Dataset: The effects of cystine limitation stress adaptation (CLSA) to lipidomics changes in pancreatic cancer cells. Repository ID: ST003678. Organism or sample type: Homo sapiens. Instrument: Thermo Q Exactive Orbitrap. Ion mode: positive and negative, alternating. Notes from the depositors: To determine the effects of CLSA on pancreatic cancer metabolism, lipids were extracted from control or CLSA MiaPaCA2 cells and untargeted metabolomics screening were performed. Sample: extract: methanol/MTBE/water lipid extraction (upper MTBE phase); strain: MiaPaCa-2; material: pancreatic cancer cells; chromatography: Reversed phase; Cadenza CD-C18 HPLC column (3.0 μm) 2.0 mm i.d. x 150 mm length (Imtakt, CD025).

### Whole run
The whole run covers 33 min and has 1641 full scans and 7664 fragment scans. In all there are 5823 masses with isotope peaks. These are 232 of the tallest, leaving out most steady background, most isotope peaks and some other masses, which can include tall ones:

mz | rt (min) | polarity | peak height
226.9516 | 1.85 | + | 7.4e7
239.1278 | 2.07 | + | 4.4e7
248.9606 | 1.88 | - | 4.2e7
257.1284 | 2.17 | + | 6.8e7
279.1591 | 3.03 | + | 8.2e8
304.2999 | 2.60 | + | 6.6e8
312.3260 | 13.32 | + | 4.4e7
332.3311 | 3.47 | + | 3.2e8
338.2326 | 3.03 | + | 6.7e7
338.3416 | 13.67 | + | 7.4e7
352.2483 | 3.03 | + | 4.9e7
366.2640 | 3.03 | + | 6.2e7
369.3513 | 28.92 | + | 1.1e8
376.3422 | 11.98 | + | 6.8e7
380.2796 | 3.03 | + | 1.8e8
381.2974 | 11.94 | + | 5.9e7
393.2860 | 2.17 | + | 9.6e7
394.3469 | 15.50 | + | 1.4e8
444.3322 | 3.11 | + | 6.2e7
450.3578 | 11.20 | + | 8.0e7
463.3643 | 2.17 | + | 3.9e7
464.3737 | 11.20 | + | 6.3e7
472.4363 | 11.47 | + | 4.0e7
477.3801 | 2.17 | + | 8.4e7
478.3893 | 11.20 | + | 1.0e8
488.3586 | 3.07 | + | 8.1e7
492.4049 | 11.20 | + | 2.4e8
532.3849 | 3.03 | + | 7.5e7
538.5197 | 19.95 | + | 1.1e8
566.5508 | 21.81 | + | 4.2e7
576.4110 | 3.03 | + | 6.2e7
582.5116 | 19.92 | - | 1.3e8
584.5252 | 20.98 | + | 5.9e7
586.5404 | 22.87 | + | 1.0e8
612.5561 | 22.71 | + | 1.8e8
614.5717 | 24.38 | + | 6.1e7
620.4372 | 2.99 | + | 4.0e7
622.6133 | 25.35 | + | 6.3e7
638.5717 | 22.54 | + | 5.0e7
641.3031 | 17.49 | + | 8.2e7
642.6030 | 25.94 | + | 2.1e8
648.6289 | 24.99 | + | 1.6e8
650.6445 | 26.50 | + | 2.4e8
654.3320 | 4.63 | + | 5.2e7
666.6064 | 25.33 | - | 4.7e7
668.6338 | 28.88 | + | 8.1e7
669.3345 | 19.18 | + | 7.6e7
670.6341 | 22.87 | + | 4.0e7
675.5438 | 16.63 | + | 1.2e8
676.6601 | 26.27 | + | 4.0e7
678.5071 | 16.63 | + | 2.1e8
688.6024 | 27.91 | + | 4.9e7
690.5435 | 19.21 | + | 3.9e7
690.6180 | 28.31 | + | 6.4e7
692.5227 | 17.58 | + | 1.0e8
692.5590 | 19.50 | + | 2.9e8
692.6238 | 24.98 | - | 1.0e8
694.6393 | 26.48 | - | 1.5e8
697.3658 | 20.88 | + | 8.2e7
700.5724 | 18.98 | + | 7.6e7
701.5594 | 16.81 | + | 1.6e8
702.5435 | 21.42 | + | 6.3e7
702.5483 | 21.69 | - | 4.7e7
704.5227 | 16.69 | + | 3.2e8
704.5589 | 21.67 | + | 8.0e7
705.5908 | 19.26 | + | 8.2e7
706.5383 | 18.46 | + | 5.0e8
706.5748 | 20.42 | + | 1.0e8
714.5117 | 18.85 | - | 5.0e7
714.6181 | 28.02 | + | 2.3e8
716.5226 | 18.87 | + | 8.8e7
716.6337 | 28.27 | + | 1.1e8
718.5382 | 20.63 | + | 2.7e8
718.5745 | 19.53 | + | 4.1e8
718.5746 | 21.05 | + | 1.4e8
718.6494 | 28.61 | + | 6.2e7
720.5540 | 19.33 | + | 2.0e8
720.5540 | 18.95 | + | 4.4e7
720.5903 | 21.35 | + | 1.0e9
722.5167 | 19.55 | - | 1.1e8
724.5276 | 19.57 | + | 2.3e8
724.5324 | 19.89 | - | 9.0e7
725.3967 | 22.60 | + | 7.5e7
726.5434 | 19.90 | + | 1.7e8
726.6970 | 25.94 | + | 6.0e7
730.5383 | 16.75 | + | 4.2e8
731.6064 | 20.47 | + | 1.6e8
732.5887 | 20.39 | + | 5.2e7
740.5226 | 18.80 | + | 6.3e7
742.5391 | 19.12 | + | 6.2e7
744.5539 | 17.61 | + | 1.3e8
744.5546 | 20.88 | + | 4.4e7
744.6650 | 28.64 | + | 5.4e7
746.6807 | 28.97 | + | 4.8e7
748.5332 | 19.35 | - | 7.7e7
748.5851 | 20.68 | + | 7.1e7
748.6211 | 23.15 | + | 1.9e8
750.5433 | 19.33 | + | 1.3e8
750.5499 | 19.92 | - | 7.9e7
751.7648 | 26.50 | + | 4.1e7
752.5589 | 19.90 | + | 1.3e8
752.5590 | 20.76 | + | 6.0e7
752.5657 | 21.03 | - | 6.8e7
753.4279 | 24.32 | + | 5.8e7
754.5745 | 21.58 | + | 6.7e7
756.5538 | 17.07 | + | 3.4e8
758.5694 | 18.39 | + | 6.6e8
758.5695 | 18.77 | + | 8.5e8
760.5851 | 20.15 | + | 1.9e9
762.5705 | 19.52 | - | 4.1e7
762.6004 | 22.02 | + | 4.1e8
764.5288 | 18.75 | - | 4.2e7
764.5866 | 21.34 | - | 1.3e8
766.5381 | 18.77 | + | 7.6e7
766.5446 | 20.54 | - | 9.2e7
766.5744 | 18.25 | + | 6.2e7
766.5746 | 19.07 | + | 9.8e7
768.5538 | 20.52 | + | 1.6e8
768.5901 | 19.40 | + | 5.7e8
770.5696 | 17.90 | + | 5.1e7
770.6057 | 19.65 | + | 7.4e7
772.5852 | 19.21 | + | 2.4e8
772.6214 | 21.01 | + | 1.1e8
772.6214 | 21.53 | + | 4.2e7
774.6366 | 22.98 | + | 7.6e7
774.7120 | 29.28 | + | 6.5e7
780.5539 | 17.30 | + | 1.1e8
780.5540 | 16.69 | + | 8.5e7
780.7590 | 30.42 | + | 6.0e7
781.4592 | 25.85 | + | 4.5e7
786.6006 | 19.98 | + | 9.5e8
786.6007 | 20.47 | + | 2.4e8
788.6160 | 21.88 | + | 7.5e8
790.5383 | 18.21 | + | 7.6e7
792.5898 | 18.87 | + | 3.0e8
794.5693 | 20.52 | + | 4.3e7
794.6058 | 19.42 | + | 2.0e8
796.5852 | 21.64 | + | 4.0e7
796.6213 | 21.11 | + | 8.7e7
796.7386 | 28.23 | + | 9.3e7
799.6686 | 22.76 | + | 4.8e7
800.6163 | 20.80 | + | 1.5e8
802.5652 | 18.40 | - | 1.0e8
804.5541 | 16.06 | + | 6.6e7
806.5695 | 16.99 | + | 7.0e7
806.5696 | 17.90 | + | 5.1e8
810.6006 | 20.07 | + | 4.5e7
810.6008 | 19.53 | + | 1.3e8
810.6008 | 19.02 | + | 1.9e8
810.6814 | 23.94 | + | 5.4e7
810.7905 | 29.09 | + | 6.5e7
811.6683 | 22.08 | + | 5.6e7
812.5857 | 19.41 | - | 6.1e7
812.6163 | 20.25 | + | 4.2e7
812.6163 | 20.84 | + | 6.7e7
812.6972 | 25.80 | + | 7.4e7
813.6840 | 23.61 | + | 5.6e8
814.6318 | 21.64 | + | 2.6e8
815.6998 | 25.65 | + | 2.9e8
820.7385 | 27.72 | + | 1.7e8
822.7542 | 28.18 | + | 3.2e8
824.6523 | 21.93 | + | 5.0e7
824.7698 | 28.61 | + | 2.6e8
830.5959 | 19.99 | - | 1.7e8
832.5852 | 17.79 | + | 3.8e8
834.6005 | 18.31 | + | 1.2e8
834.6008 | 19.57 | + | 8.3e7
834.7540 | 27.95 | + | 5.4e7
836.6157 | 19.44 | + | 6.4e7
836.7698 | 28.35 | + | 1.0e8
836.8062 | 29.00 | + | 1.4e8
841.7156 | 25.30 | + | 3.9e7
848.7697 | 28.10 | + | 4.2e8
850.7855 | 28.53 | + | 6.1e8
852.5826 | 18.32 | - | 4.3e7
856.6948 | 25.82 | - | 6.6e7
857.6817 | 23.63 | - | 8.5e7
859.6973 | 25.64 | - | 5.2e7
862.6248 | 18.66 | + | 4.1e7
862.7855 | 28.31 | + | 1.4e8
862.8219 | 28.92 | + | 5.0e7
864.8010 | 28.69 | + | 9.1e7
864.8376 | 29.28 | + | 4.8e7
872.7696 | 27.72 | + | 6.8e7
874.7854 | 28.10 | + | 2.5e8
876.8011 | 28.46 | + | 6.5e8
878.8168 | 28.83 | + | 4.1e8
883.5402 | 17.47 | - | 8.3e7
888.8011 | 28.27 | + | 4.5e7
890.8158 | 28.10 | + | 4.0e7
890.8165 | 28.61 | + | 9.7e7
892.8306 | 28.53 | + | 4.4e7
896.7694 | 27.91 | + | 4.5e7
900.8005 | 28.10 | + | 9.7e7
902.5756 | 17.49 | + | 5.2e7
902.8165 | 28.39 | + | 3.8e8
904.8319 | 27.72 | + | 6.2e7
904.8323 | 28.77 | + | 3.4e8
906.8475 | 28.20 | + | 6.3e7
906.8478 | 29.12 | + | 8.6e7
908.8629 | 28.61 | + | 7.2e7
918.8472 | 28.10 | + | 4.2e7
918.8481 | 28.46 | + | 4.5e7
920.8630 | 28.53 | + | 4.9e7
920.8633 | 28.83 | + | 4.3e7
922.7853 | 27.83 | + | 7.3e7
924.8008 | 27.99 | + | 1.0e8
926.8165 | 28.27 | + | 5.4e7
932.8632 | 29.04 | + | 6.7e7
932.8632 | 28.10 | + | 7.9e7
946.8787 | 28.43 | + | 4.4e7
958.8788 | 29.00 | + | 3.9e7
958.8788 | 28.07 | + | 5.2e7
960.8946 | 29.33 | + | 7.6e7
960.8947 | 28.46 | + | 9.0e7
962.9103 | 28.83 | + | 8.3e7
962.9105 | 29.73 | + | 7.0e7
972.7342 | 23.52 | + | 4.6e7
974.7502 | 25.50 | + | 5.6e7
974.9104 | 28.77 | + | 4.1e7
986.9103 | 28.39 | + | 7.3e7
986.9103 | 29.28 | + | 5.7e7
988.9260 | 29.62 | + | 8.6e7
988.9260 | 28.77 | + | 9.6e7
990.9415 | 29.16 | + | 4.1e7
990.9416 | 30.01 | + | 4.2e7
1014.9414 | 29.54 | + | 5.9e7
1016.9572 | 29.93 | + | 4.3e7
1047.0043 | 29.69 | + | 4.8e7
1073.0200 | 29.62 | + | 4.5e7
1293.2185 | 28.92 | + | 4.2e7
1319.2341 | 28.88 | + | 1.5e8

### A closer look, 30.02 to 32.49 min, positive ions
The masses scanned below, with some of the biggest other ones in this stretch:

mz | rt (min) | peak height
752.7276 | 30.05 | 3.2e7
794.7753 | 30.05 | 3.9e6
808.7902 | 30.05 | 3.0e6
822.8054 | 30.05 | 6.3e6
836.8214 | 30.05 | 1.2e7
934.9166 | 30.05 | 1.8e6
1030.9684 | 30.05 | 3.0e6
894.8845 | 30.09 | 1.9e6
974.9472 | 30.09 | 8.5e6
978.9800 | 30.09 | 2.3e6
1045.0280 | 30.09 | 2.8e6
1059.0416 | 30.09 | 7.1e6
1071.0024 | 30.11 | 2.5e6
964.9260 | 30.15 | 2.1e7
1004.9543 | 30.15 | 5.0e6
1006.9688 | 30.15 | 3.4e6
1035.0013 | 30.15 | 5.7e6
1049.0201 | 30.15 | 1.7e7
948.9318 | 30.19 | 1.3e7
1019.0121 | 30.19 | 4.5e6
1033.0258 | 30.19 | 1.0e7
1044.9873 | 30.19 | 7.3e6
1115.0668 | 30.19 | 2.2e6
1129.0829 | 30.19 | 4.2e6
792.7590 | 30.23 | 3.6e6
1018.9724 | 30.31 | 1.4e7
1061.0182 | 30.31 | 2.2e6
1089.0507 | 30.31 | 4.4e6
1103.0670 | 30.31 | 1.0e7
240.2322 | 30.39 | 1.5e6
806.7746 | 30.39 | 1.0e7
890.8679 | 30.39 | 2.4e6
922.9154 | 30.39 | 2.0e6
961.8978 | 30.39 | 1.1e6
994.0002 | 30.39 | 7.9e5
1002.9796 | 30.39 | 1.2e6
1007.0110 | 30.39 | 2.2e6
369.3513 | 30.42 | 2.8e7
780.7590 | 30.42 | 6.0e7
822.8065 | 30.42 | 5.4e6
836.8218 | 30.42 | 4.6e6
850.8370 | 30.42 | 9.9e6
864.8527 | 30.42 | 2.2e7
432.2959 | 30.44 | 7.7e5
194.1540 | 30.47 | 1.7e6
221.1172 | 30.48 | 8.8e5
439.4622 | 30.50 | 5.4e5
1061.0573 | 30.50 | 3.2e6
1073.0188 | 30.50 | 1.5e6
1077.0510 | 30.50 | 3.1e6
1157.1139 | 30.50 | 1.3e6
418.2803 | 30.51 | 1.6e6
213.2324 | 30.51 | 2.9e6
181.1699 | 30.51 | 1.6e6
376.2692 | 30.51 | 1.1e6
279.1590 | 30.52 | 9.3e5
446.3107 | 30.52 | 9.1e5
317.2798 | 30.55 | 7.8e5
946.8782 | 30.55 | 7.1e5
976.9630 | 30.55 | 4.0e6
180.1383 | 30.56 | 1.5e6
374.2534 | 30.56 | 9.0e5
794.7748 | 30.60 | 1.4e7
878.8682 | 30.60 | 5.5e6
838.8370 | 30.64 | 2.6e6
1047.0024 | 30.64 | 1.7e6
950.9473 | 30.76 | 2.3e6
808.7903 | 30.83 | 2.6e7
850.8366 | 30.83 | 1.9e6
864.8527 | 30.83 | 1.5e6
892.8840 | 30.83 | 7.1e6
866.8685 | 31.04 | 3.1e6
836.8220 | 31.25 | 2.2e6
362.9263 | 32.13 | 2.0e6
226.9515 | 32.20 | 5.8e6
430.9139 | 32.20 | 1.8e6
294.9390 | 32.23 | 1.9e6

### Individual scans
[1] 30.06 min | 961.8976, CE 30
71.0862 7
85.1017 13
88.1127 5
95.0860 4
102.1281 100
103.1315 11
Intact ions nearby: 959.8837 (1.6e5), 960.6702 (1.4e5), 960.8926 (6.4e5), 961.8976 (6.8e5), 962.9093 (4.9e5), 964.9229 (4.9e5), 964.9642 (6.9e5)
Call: Small ions: 102.1281 C6H16N+, 88.1127 C5H14N+, 85.1017 C6H13+, 71.0862 C5H11+. No confident formula. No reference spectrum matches.

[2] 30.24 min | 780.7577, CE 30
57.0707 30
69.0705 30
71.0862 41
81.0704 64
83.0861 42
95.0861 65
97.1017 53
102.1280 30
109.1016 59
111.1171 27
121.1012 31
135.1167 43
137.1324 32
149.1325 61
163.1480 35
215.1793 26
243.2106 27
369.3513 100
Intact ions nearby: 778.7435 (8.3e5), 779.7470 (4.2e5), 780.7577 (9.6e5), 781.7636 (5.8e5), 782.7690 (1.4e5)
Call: Tentative composition C53H98NO2+. (p = 0.83).
Peaks: m/z 369.3513 C27H45+; m/z 243.2106 C18H27+; m/z 215.1793 C16H23+; m/z 163.1480 C12H19+; m/z 149.1325 C11H17+; m/z 137.1324 C10H17+; m/z 135.1167 C10H15+; m/z 121.1012 C9H13+; m/z 111.1171 C8H15+; m/z 109.1016 C8H13+; m/z 97.1017 C7H13+; m/z 95.0861 C7H11+; m/z 83.0861 C6H11+; m/z 81.0704 C6H9+; m/z 71.0862 C5H11+; m/z 69.0705 C5H9+; m/z 57.0707 C4H9+

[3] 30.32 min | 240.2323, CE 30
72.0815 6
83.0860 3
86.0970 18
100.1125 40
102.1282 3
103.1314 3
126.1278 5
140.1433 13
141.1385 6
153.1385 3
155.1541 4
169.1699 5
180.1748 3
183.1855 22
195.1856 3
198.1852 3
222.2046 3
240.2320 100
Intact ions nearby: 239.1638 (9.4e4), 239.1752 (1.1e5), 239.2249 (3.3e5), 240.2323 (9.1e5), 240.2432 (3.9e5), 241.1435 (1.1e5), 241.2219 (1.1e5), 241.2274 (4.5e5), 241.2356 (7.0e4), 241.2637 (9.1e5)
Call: Ion C15H30NO+, likely [M+H]+ of C15H29NO; structure open. (p = 0.77).
Peaks: m/z 240.2320 C15H30NO+ (precursor); m/z 198.1852 C12H24NO+ loss of C3H6; m/z 180.1748 C12H22N+ loss of C3H8O; m/z 140.1433 C9H18N+; m/z 126.1278 C8H16N+; m/z 102.1282 C6H16N+; m/z 100.1125 C6H14N+; m/z 86.0970 C5H12N+; m/z 83.0860 C6H11+; m/z 72.0815 C4H10N+

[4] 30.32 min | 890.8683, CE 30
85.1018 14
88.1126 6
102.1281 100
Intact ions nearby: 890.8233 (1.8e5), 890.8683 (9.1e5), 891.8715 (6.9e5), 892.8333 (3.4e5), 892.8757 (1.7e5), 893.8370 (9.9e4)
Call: Small ions: 102.1281 C6H16N+, 88.1126 C5H14N+, 85.1018 C6H13+. No confident formula. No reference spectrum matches.

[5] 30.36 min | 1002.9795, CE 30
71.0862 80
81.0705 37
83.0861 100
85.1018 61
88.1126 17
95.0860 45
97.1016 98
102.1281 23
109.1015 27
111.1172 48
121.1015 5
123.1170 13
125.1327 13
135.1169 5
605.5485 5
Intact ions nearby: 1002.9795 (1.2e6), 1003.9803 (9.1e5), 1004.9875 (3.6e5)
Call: Small ions: 135.1169 C10H15+, 125.1327 C9H17+, 123.1170 C9H15+, 111.1172 C8H15+, 109.1015 C8H13+, 102.1281 C6H16N+, 97.1016 C7H13+, 95.0860 C7H11+, 88.1126 C5H14N+, 85.1018 C6H13+, 83.0861 C6H11+, 81.0705 C6H9+, 71.0862 C5H11+. No confident formula. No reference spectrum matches.

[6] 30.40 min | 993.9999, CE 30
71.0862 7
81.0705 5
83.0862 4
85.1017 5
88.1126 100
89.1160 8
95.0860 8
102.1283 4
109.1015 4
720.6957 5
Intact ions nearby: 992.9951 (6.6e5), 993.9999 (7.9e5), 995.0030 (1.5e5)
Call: Small ions: 95.0860 C7H11+, 88.1126 C5H14N+, 81.0705 C6H9+, 71.0862 C5H11+. No confident formula. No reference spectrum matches.

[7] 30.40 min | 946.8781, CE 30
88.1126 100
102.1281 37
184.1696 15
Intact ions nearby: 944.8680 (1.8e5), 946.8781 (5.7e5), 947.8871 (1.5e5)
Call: Tentative composition C60H116NO6+. (p = 0.83).
Peaks: m/z 184.1696 C11H22NO+

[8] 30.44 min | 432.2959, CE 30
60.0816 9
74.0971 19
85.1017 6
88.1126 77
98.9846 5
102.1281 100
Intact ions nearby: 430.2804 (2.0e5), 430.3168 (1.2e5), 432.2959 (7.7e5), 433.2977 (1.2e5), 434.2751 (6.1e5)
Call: Tentative composition C22H42NO7+. (p = 0.50).
Peaks: m/z 85.1017 C6H13+

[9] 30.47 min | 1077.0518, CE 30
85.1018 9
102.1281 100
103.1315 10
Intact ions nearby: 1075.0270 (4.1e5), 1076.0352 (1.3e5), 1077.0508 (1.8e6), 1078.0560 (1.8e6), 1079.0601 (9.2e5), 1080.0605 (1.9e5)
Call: Tentative composition C69H138NO6+. (p = 0.72). Class: Glycerolipids.
Peaks: m/z 85.1018 C6H13+

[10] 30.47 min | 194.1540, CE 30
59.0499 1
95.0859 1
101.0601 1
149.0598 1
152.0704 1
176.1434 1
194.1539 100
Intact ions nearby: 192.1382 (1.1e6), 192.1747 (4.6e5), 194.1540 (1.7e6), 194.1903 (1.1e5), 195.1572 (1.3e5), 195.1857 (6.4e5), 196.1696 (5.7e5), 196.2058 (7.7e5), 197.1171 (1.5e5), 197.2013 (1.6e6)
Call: Ion formula C12H20NO+; adduct and structure open.

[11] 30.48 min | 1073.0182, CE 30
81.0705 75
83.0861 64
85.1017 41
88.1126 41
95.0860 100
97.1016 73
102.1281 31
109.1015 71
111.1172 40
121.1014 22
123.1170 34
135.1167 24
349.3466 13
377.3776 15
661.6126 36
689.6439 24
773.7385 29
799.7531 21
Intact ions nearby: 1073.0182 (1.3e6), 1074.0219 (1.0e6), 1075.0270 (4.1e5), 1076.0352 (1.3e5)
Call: Small ions: 135.1167 C10H15+, 123.1170 C9H15+, 121.1014 C9H13+, 111.1172 C8H15+, 109.1015 C8H13+, 102.1281 C6H16N+, 97.1016 C7H13+, 95.0860 C7H11+, 88.1126 C5H14N+, 85.1017 C6H13+, 83.0861 C6H11+, 81.0705 C6H9+. No confident formula. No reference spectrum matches.

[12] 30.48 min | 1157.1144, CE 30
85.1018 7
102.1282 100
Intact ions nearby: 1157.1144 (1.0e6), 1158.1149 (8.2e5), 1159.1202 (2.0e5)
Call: Tentative composition C75H146NO6+. (p = 0.79).
Peaks: m/z 85.1018 C6H13+

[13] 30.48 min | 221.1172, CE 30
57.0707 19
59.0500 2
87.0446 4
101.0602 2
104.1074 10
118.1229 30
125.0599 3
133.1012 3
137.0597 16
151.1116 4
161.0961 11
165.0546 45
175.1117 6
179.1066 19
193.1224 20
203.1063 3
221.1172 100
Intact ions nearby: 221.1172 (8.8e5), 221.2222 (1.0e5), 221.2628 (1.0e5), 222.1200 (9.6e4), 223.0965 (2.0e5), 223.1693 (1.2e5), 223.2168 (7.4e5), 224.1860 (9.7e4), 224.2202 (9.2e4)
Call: Ion C13H17O3+, likely [M+H]+ of C13H16O3; structure open. (p = 0.80).
Peaks: m/z 221.1172 C13H17O3+ (precursor); m/z 203.1063 C13H15O2+ loss of H2O; m/z 193.1224 C12H17O2+ loss of CO; m/z 179.1066 C11H15O2+ loss of C2H2O; m/z 175.1117 C12H15O+ loss of CH2O2; m/z 165.0546 C9H9O3+ loss of C4H8; m/z 161.0961 C11H13O+ loss of C2H4O2; m/z 151.1116 C10H15O+ loss of C3H2O2; m/z 137.0597 C8H9O2+ loss of C5H8O; m/z 133.1012 C10H13+ loss of C3H4O3; m/z 125.0599 C7H9O2+ loss of C6H8O; m/z 101.0602 C5H9O2+; m/z 87.0446 C4H7O2+; m/z 59.0500 C3H7O+; m/z 57.0707 C4H9+

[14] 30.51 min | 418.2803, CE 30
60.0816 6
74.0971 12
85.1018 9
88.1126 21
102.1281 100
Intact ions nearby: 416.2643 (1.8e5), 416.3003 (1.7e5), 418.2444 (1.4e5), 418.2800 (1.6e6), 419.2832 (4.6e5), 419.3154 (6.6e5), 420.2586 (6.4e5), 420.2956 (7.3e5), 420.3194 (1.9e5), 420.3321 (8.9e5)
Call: The ion is best explained as C21H40NO7+.
Peaks: m/z 102.1281 C6H16N+; m/z 88.1126 C5H14N+; m/z 85.1018 C6H13+; m/z 74.0971 C4H12N+; m/z 60.0816 C3H10N+

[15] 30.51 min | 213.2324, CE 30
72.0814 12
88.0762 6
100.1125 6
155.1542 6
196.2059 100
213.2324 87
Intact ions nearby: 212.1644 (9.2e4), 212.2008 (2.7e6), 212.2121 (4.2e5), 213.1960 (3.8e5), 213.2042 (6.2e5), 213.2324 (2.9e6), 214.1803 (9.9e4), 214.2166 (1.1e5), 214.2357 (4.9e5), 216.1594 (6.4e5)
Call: Ion C13H29N2+, likely [M+H]+ of C13H28N2; structure open. (p = 0.96). Class: Organonitrogen compounds.
Peaks: m/z 213.2324 C13H29N2+ (precursor); m/z 196.2059 C13H26N+ loss of NH3; m/z 155.1542 C9H19N2+ loss of C4H10; m/z 100.1125 C6H14N+; m/z 72.0814 C4H10N+

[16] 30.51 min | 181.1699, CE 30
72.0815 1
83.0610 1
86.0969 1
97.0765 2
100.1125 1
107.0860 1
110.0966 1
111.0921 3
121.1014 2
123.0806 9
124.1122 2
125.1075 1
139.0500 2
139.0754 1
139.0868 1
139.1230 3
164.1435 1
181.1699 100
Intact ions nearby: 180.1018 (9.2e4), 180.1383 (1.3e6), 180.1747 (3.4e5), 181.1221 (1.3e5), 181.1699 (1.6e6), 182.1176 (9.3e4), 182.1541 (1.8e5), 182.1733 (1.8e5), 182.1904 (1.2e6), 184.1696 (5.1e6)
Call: Tentative composition C11H21N2+. This spectrum alone may not be enough to confirm it. (p = 0.78).
Peaks: m/z 181.1699 C11H21N2+ (precursor); m/z 164.1435 C11H18N+ loss of NH3; m/z 139.1230 C8H15N2+ loss of C3H6; m/z 125.1075 C7H13N2+ loss of C4H8; m/z 124.1122 C8H14N+ loss of C3H7N; m/z 121.1014 C9H13+ loss of C2H8N2; m/z 111.0921 C6H11N2+ loss of C5H10; m/z 110.0966 C7H12N+ loss of C4H9N; m/z 107.0860 C8H11+ loss of C3H10N2; m/z 100.1125 C6H14N+ loss of C5H7N; m/z 97.0765 C5H9N2+ loss of C6H12; m/z 86.0969 C5H12N+ loss of C6H9N; m/z 83.0610 C4H7N2+ loss of C7H14; m/z 72.0815 C4H10N+

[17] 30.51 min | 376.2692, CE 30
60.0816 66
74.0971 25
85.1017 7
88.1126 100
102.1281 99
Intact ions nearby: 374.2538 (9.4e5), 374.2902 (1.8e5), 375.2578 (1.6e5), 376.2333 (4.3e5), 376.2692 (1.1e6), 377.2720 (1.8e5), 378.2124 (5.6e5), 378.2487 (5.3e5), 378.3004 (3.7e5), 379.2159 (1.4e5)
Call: Tentative composition C19H38NO6+. (p = 0.60).
Peaks: m/z 85.1017 C6H13+

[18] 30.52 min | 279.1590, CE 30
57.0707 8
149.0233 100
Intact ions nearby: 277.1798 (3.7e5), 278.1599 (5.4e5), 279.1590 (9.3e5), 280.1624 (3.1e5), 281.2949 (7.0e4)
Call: Ion C16H23O4+, likely [M+H]+ of C16H22O4; structure open. (p = 0.99). Class: Benzene and substituted derivatives.
Peaks: m/z 149.0233 C8H5O3+; m/z 57.0707 C4H9+

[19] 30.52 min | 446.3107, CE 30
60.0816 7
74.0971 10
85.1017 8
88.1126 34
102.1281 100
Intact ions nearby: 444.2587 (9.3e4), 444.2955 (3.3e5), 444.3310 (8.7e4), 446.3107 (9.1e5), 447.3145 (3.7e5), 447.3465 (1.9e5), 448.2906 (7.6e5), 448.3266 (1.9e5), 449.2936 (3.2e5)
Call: Ranked ion formulas (unconfirmed): C23H44NO7+, score 0.85. If C23H44NO7+: fragment formulas: 102.1281 C6H16N+, 88.1126 C5H14N+, 85.1017 C6H13+, 74.0971 C4H12N+, 60.0816 C3H10N+. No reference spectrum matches.

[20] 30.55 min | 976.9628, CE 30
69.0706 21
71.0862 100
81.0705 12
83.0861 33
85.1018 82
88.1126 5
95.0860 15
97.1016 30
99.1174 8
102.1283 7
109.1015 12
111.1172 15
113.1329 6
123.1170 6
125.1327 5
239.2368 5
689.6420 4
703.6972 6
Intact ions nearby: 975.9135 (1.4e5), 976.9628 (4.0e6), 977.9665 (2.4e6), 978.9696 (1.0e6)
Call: Small ions: 123.1170 C9H15+, 113.1329 C8H17+, 111.1172 C8H15+, 109.1015 C8H13+, 102.1283 C6H16N+, 99.1174 C7H15+, 97.1016 C7H13+, 95.0860 C7H11+, 88.1126 C5H14N+, 85.1018 C6H13+, 83.0861 C6H11+, 81.0705 C6H9+, 71.0862 C5H11+, 69.0706 C5H9+. No confident formula. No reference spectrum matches.

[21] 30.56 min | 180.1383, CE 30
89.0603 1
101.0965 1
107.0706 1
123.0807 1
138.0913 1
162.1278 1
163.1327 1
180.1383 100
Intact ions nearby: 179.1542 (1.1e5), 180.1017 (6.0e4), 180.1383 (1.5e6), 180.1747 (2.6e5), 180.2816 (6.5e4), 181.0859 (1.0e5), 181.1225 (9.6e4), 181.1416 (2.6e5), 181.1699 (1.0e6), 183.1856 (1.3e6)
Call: Tentative composition C11H18NO+. (p = 0.85).
Peaks: m/z 180.1383 C11H18NO+ (precursor); m/z 162.1278 C11H16N+ loss of H2O; m/z 138.0913 C8H12NO+ loss of C3H6; m/z 123.0807 C8H11O+ loss of C3H7N; m/z 101.0965 C6H13O+ loss of C5H5N

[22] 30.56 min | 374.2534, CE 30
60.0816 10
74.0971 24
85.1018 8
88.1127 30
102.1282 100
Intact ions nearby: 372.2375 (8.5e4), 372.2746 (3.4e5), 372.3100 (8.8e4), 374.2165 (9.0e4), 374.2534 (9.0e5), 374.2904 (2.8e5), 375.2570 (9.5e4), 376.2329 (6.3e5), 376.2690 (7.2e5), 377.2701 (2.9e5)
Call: Tentative composition C19H36NO6+. (p = 0.62).
Peaks: m/z 102.1282 C6H16N+; m/z 88.1127 C5H14N+; m/z 85.1018 C6H13+; m/z 74.0971 C4H12N+; m/z 60.0816 C3H10N+

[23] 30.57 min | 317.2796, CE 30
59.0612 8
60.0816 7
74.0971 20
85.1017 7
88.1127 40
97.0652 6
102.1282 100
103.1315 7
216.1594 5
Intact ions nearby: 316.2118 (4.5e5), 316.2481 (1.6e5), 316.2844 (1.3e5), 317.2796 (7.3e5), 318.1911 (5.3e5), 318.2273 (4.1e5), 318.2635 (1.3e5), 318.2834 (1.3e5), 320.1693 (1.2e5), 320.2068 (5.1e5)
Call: Ranked ion formulas (unconfirmed): C17H37N2O3+, score 0.67. Top candidate: [M+H]+ of C17H36N2O3. If C17H37N2O3+: assigned ions: 216.1594 C11H22NO3+, 102.1282 C6H16N+, 97.0652 C6H9O+, 88.1127 C5H14N+, 85.1017 C6H13+, 74.0971 C4H12N+, 60.0816 C3H10N+, 59.0612 C2H7N2+. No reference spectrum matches.

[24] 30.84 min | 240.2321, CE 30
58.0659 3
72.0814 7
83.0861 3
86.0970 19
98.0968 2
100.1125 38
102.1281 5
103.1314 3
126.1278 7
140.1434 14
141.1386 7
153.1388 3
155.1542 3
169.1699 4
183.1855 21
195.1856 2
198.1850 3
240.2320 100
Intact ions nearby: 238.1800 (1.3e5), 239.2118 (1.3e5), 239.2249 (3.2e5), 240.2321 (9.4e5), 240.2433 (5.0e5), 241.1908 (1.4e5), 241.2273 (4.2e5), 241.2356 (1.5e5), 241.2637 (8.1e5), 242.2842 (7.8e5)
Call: Ion C15H30NO+, likely [M+H]+ of C15H29NO; structure open. (p = 0.77).
Peaks: m/z 240.2320 C15H30NO+ (precursor); m/z 198.1850 C12H24NO+ loss of C3H6; m/z 140.1434 C9H18N+; m/z 126.1278 C8H16N+; m/z 102.1281 C6H16N+; m/z 100.1125 C6H14N+; m/z 98.0968 C6H12N+; m/z 86.0970 C5H12N+; m/z 83.0861 C6H11+; m/z 72.0814 C4H10N+; m/z 58.0659 C3H8N+

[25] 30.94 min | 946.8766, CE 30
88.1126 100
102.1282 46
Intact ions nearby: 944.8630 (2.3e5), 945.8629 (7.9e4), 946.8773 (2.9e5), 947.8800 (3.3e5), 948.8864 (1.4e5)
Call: Tentative composition C60H116NO6+. (p = 0.83)

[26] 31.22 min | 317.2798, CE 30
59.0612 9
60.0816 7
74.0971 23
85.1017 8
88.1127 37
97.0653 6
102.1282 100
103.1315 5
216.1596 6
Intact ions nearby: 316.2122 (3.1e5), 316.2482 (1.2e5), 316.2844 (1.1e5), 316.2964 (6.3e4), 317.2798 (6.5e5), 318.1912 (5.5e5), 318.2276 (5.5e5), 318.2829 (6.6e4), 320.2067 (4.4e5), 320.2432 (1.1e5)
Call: Ranked ion formulas (unconfirmed): C17H37N2O3+, score 0.89. Top candidate: [M+H]+ of C17H36N2O3. If C17H37N2O3+: fragments: 216.1596 C11H22NO3+, 102.1282 C6H16N+, 97.0653 C6H9O+, 88.1127 C5H14N+, 85.1017 C6H13+, 74.0971 C4H12N+, 60.0816 C3H10N+, 59.0612 C2H7N2+. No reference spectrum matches.

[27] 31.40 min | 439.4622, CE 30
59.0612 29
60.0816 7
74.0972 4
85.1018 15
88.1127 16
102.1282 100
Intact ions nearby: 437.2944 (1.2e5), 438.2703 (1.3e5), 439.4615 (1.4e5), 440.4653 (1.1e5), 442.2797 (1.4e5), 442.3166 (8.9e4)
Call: Small ions: 102.1282 C6H16N+, 88.1127 C5H14N+, 85.1018 C6H13+. No confident formula. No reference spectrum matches.

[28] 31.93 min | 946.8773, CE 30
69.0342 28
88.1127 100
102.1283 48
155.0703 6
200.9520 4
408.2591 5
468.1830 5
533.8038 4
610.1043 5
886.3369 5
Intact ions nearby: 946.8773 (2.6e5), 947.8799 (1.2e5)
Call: Small ions: 155.0703 C8H11O3+, 102.1283 C6H16N+, 88.1127 C5H14N+, 69.0342 C4H5O+. No confident formula. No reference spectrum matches.

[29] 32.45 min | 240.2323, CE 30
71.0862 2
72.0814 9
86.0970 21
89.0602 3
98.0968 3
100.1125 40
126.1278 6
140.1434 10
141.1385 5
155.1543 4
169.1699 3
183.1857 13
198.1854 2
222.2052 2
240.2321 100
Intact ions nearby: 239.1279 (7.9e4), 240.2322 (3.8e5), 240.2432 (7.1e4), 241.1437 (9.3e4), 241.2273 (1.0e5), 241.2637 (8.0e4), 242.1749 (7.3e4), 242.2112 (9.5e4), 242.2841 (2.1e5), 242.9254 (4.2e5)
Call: Ion C15H30NO+, likely [M+H]+ of C15H29NO; structure open. (p = 0.76).
Peaks: m/z 240.2321 C15H30NO+ (precursor); m/z 198.1854 C12H24NO+ loss of C3H6; m/z 140.1434 C9H18N+; m/z 126.1278 C8H16N+; m/z 100.1125 C6H14N+; m/z 98.0968 C6H12N+; m/z 86.0970 C5H12N+; m/z 72.0814 C4H10N+; m/z 71.0862 C5H11+

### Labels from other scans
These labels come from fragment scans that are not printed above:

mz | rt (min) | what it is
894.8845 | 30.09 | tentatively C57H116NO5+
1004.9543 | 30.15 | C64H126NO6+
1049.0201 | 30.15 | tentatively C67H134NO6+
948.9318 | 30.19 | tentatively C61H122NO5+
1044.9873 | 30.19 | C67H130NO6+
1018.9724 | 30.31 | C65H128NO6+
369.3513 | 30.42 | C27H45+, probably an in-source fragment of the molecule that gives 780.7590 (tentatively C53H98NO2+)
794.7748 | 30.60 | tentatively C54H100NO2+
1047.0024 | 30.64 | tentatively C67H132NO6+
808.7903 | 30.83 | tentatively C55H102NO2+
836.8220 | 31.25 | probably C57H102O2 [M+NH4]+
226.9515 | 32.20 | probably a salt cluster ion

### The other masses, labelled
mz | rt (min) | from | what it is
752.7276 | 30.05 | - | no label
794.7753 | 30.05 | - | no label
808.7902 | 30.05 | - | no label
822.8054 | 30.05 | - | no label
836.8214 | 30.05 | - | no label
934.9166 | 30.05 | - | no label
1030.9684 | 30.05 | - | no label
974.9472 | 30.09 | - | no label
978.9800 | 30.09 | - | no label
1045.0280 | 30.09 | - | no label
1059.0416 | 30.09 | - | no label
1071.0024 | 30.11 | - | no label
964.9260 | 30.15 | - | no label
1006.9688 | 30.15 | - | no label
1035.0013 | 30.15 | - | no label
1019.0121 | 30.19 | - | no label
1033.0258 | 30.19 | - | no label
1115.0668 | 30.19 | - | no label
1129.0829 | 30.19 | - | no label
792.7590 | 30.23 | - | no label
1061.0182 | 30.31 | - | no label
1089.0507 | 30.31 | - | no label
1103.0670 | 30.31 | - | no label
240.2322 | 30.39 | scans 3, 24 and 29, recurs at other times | probably C15H29NO [M+H]+ (perhaps background, or a peak's tail)
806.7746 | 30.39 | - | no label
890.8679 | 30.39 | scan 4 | no label
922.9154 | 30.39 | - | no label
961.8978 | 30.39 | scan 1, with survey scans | probably an isotope peak of 960.8944
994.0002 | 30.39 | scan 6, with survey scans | probably an isotope peak of 992.9930
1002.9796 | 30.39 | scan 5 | no label
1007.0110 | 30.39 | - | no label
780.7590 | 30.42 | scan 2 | tentatively C53H98NO2+
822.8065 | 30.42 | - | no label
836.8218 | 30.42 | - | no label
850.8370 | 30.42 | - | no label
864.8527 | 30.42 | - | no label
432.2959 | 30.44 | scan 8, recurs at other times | tentatively C22H42NO7+ (perhaps background, or a peak's tail)
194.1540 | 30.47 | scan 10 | probably C12H20NO+
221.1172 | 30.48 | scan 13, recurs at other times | probably C13H16O3 [M+H]+ (perhaps background, or a peak's tail)
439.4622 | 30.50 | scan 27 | no label
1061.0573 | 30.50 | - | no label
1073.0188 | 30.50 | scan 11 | no label
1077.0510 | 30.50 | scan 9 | tentatively C69H138NO6+
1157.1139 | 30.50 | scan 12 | tentatively C75H146NO6+
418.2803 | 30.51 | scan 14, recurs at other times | C21H40NO7+ (perhaps background, or a peak's tail)
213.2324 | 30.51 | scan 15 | probably C13H28N2 [M+H]+
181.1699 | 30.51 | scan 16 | tentatively C11H21N2+
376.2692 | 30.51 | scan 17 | tentatively C19H38NO6+
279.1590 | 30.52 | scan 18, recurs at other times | probably C16H22O4 [M+H]+ (perhaps background, or a peak's tail)
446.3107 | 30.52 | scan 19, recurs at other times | no label (perhaps background, or a peak's tail)
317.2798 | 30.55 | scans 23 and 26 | no label
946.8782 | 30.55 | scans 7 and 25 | tentatively C60H116NO6+
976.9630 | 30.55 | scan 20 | no label
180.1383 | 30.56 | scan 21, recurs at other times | tentatively C11H18NO+ (perhaps background, or a peak's tail)
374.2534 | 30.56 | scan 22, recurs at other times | tentatively C19H36NO6+ (perhaps background, or a peak's tail)
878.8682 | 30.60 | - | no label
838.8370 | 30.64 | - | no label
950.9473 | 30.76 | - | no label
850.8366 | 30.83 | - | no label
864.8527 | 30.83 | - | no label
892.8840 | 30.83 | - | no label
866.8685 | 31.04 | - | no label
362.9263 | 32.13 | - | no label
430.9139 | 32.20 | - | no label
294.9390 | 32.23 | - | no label